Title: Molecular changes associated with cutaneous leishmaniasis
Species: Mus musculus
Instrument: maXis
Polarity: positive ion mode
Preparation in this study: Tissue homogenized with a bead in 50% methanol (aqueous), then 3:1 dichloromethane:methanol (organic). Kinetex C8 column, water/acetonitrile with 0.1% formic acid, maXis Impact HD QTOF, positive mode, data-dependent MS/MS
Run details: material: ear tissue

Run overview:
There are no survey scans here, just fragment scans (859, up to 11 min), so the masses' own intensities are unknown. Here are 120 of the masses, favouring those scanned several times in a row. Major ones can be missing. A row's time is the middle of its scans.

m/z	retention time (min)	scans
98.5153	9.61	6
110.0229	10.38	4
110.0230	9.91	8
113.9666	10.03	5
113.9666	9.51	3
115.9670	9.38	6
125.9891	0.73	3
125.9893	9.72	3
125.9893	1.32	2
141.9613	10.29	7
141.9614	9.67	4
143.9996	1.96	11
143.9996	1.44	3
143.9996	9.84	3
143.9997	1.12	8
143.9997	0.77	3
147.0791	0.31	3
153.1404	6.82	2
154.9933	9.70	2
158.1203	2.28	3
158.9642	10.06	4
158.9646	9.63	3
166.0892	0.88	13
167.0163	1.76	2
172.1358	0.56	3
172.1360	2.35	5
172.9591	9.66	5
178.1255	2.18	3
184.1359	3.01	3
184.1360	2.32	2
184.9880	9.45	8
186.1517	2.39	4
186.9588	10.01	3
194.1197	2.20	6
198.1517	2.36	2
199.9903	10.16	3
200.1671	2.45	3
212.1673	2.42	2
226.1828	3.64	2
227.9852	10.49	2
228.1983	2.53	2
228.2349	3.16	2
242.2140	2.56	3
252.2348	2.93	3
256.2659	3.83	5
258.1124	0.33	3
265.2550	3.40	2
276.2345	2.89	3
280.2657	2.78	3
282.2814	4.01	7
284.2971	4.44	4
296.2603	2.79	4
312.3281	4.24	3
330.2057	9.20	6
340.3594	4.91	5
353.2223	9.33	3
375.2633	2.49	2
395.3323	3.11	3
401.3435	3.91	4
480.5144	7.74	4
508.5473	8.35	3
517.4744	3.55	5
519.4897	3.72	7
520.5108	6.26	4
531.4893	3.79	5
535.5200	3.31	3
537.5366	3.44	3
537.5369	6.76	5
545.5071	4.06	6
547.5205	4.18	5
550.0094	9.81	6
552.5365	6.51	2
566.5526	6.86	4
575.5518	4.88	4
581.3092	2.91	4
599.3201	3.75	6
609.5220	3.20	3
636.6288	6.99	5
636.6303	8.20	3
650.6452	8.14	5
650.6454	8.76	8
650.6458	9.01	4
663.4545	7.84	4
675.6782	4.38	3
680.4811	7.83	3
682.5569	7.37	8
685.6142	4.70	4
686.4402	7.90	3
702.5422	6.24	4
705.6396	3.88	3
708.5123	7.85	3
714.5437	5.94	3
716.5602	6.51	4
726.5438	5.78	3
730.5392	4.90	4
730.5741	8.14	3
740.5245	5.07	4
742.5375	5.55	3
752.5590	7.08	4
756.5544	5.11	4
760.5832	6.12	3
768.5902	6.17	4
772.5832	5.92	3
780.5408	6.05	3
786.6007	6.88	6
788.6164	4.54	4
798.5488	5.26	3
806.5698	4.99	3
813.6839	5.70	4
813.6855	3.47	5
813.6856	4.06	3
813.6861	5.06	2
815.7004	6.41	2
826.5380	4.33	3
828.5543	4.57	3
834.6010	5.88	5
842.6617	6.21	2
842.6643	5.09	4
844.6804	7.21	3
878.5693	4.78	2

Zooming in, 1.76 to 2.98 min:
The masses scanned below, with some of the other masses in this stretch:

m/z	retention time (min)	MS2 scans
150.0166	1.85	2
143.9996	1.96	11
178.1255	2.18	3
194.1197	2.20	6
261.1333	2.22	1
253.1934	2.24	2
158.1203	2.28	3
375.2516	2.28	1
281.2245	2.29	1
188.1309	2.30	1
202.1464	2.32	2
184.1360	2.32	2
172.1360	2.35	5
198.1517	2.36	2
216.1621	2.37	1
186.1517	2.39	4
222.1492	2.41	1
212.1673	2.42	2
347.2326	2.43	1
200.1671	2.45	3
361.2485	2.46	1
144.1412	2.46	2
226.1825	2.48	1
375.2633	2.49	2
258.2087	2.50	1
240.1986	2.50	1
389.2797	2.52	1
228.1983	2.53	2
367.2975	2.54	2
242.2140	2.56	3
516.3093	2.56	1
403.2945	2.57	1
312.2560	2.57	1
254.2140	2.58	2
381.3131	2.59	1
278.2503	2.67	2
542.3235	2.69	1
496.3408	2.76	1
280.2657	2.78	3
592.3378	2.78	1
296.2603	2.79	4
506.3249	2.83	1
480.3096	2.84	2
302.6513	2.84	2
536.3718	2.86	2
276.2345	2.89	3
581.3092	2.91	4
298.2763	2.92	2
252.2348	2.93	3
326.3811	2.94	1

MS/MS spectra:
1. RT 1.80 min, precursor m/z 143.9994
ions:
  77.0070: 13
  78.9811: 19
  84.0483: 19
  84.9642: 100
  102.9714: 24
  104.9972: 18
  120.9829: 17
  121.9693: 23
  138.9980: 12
Reads as inorganic or metal-containing ion. A better scan would help confirm this. Estimated probability 0.68.

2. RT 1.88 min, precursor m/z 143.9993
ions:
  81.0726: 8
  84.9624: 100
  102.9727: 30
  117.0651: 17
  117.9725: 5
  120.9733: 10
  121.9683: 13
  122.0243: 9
Reads as inorganic or metal-containing ion. A better scan would help confirm this. Estimated probability 0.78.

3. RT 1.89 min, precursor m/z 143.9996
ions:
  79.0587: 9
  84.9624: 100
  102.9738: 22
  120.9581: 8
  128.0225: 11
Reads as inorganic or metal-containing ion. A better scan would help confirm this. Estimated probability 0.78.

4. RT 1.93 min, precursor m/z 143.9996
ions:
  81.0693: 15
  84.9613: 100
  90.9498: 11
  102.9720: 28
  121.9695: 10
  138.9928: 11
Reads as inorganic or metal-containing ion. Estimated probability 0.80.

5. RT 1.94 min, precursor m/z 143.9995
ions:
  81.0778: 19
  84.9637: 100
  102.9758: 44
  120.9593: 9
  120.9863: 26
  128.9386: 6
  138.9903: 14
Reads as inorganic or metal-containing ion. Estimated probability 0.80.

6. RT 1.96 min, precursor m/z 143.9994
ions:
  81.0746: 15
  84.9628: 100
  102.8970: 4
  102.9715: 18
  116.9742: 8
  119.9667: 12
Reads as inorganic or metal-containing ion. Estimated probability 0.80.

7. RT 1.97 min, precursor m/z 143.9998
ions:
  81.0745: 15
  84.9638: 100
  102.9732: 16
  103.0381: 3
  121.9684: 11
Reads as inorganic or metal-containing ion. A better scan would help confirm this. Estimated probability 0.78.

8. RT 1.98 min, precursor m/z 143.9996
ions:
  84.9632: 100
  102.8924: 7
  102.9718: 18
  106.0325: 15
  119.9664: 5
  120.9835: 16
Reads as inorganic or metal-containing ion. Estimated probability 0.80.

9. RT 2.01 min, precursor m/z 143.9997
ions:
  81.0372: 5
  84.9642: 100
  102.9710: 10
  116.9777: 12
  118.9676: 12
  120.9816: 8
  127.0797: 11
Reads as inorganic or metal-containing ion. Estimated probability 0.80.

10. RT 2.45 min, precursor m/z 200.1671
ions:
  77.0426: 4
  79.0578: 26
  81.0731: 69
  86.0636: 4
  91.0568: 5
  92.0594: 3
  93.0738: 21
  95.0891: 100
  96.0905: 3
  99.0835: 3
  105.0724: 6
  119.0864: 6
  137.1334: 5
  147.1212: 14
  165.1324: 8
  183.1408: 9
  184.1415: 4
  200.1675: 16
Best ion formula, uncertain: C11H22NO2+. Some main peaks are unassigned, so the spectrum may be mixed.

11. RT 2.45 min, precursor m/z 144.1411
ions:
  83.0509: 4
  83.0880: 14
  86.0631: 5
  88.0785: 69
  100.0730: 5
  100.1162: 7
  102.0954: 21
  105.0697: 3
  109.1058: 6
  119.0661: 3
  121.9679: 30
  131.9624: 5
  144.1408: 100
Reads as inorganic or metal-containing ion. A better scan would help confirm this. Estimated probability 0.67.

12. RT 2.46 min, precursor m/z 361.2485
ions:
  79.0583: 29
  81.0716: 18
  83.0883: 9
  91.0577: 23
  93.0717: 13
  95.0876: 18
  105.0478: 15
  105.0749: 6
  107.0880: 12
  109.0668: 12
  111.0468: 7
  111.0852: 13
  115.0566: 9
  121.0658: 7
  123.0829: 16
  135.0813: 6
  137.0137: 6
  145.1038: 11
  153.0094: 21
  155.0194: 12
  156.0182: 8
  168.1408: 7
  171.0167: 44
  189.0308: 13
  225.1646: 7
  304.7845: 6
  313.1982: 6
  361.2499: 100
No confident match or formula.

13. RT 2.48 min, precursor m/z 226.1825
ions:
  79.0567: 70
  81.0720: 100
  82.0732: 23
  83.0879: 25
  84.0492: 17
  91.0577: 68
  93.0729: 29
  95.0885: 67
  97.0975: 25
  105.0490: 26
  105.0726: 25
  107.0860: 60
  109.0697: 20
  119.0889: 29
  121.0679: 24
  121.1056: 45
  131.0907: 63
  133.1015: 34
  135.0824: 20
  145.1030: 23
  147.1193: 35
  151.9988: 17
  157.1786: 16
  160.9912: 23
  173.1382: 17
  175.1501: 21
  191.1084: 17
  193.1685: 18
The ion is C13H24NO2+. A better scan would help confirm this. Some main peaks are unassigned, so the spectrum may be mixed.

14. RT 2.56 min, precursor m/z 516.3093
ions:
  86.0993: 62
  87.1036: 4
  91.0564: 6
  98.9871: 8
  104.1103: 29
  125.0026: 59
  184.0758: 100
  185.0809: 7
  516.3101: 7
Lipid LPC 18:4 (C26H46NO7P, [M+H]+); chains and positions are not fixed. Estimated probability 0.91.
Annotated peaks: 184.0758 C12H10NO+; 516.3101 precursor

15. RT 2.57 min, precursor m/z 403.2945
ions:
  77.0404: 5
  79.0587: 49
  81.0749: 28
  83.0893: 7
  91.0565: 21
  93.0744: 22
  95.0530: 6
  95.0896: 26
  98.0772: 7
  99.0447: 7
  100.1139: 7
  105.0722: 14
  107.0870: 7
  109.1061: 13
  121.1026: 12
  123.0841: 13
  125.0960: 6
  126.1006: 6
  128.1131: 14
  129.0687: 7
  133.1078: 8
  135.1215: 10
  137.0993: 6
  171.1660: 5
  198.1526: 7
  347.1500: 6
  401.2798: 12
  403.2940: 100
Best ion formula, uncertain: C22H40N2NaO3+. Another ion of the same compound would help confirm this. Some main peaks are unassigned, so the spectrum may be mixed.

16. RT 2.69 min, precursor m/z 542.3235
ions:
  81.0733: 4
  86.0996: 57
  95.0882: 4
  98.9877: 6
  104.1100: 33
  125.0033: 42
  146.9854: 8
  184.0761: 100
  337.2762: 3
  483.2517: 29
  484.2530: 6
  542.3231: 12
Probably LPC 20:5, C28H48NO7P, as [M+H]+. Estimated probability 0.78.
Annotated peaks: 146.9854 C4H4O4P+; 184.0761 C12H10NO+; 483.2517 C25H40O7P+; 542.3231 precursor

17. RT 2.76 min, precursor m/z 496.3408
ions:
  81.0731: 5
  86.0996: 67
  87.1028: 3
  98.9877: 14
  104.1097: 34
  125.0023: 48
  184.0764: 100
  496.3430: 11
The ion is C24H51NO7P+. Estimated probability 1.00. Class: Glycerophospholipids.
Annotated peaks: 184.0764 C12H10NO+; 496.3430 precursor

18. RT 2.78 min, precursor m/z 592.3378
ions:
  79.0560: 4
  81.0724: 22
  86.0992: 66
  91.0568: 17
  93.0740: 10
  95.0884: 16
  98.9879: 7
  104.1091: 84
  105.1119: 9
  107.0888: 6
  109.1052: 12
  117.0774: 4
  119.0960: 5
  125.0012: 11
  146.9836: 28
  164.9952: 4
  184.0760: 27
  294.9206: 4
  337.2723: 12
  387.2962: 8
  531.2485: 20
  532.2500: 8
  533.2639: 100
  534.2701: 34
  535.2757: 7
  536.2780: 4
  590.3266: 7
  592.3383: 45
The ion is C30H52NNaO7P+. Another ion of the same compound would help confirm this.

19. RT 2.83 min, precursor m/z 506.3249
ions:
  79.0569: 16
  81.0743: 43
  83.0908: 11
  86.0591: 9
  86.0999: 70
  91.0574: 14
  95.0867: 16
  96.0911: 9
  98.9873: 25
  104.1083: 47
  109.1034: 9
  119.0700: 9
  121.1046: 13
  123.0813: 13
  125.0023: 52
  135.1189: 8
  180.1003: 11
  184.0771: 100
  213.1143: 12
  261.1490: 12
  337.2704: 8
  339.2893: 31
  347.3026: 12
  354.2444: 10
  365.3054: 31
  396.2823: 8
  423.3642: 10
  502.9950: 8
Best ion formula, uncertain: C25H49NO7P+. Estimated probability 0.74. Class: Glycerophospholipids.
Annotated peaks: 86.0591 C4H8NO+; 95.0867 C7H11+; 104.1083 C5H14NO+; 119.0700 C5H11O3+; 123.0813 C8H11O+; 184.0771 C12H10NO+; 213.1143 C11H17O4+; 261.1490 C16H21O3+; 339.2893 C21H39O3+; 365.3054 C23H41O3+

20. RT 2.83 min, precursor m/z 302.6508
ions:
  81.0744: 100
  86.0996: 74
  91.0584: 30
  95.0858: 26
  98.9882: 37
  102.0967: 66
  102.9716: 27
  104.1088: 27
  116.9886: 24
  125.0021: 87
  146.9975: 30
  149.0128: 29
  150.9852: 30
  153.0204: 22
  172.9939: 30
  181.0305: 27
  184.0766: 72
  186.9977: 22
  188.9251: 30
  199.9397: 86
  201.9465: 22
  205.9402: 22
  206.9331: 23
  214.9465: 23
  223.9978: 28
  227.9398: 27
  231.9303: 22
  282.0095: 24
Not annotated.

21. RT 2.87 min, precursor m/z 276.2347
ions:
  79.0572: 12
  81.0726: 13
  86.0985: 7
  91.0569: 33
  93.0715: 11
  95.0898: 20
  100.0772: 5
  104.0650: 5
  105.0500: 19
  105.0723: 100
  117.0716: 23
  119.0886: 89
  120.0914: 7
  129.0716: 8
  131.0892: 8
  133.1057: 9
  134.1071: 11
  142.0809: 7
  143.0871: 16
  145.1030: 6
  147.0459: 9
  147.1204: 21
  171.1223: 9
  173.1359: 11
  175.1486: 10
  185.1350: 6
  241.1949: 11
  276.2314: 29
Tentative formulas, best first: C15H34NOS+, score 0.39.

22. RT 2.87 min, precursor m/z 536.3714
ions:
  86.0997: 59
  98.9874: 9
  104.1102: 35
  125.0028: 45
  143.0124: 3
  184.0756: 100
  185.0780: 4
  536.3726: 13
C27H55NO7P+; most likely C27H54NO7P as [M+H]+. No structure assigned. Estimated probability 0.96. Class: Glycerophospholipids.
Chance of each structure for C27H54NO7P [M+H]+: CCCCCCC1CC1CCCCCCCCCC(=O)OCC(O)COP(=O)([O-])OCC[N+](C)(C)C (0.13); other (0.87)
Annotated peaks: 184.0756 C12H10NO+; 536.3726 precursor

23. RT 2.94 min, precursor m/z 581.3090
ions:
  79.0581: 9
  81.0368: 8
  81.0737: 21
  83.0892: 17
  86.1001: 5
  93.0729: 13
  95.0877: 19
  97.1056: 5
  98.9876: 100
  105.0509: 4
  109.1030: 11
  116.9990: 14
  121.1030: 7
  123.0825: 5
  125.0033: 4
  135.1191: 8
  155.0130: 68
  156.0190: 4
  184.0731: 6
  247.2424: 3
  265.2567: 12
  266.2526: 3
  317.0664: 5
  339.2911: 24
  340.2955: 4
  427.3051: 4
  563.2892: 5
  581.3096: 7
Best ion formula, uncertain: C27H50O11P+. Another ion of the same compound would help confirm this. Some main peaks are unassigned, so the spectrum may be mixed.

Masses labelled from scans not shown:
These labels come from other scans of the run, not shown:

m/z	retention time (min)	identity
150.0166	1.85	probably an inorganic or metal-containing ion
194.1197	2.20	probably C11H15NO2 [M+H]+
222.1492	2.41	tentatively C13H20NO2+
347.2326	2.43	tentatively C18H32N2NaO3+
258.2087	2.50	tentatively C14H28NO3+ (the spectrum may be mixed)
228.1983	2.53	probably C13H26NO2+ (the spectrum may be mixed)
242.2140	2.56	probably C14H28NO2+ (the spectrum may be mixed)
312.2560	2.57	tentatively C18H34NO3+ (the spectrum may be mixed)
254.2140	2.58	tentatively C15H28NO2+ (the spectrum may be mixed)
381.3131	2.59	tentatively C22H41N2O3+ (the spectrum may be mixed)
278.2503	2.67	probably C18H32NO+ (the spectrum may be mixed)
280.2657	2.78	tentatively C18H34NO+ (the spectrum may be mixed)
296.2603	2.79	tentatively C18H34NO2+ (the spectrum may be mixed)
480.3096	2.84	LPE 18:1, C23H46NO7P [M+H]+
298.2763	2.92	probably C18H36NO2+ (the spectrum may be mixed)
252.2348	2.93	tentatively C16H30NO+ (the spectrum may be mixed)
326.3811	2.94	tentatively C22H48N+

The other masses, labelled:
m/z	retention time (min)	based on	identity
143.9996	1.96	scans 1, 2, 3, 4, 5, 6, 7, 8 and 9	probably an inorganic or metal-containing ion
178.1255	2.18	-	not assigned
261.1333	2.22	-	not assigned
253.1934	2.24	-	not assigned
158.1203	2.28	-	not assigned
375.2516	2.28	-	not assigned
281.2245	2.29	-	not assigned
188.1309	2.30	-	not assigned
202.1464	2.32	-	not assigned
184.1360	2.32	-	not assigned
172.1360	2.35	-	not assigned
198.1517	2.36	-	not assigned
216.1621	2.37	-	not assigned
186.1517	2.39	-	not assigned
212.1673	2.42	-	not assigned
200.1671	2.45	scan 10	tentatively C11H22NO2+ (the spectrum may be mixed)
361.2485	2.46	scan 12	not assigned
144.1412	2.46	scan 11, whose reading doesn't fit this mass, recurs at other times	not assigned (perhaps background, or a peak's tail)
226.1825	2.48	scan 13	probably C13H24NO2+ (the spectrum may be mixed)
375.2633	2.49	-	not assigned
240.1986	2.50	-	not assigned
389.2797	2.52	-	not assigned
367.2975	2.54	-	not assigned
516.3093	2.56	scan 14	LPC 18:4, C26H46NO7P [M+H]+
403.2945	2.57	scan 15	tentatively C22H40N2NaO3+ (the spectrum may be mixed)
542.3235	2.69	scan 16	likely LPC 20:5, C28H48NO7P [M+H]+
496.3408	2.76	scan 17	C24H51NO7P+
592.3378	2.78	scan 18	probably C30H52NNaO7P+
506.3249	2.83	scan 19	tentatively C25H49NO7P+
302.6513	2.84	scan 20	not assigned
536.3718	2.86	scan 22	probably C27H54NO7P [M+H]+
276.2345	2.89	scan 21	not assigned
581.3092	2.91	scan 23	tentatively C27H50O11P+ (the spectrum may be mixed)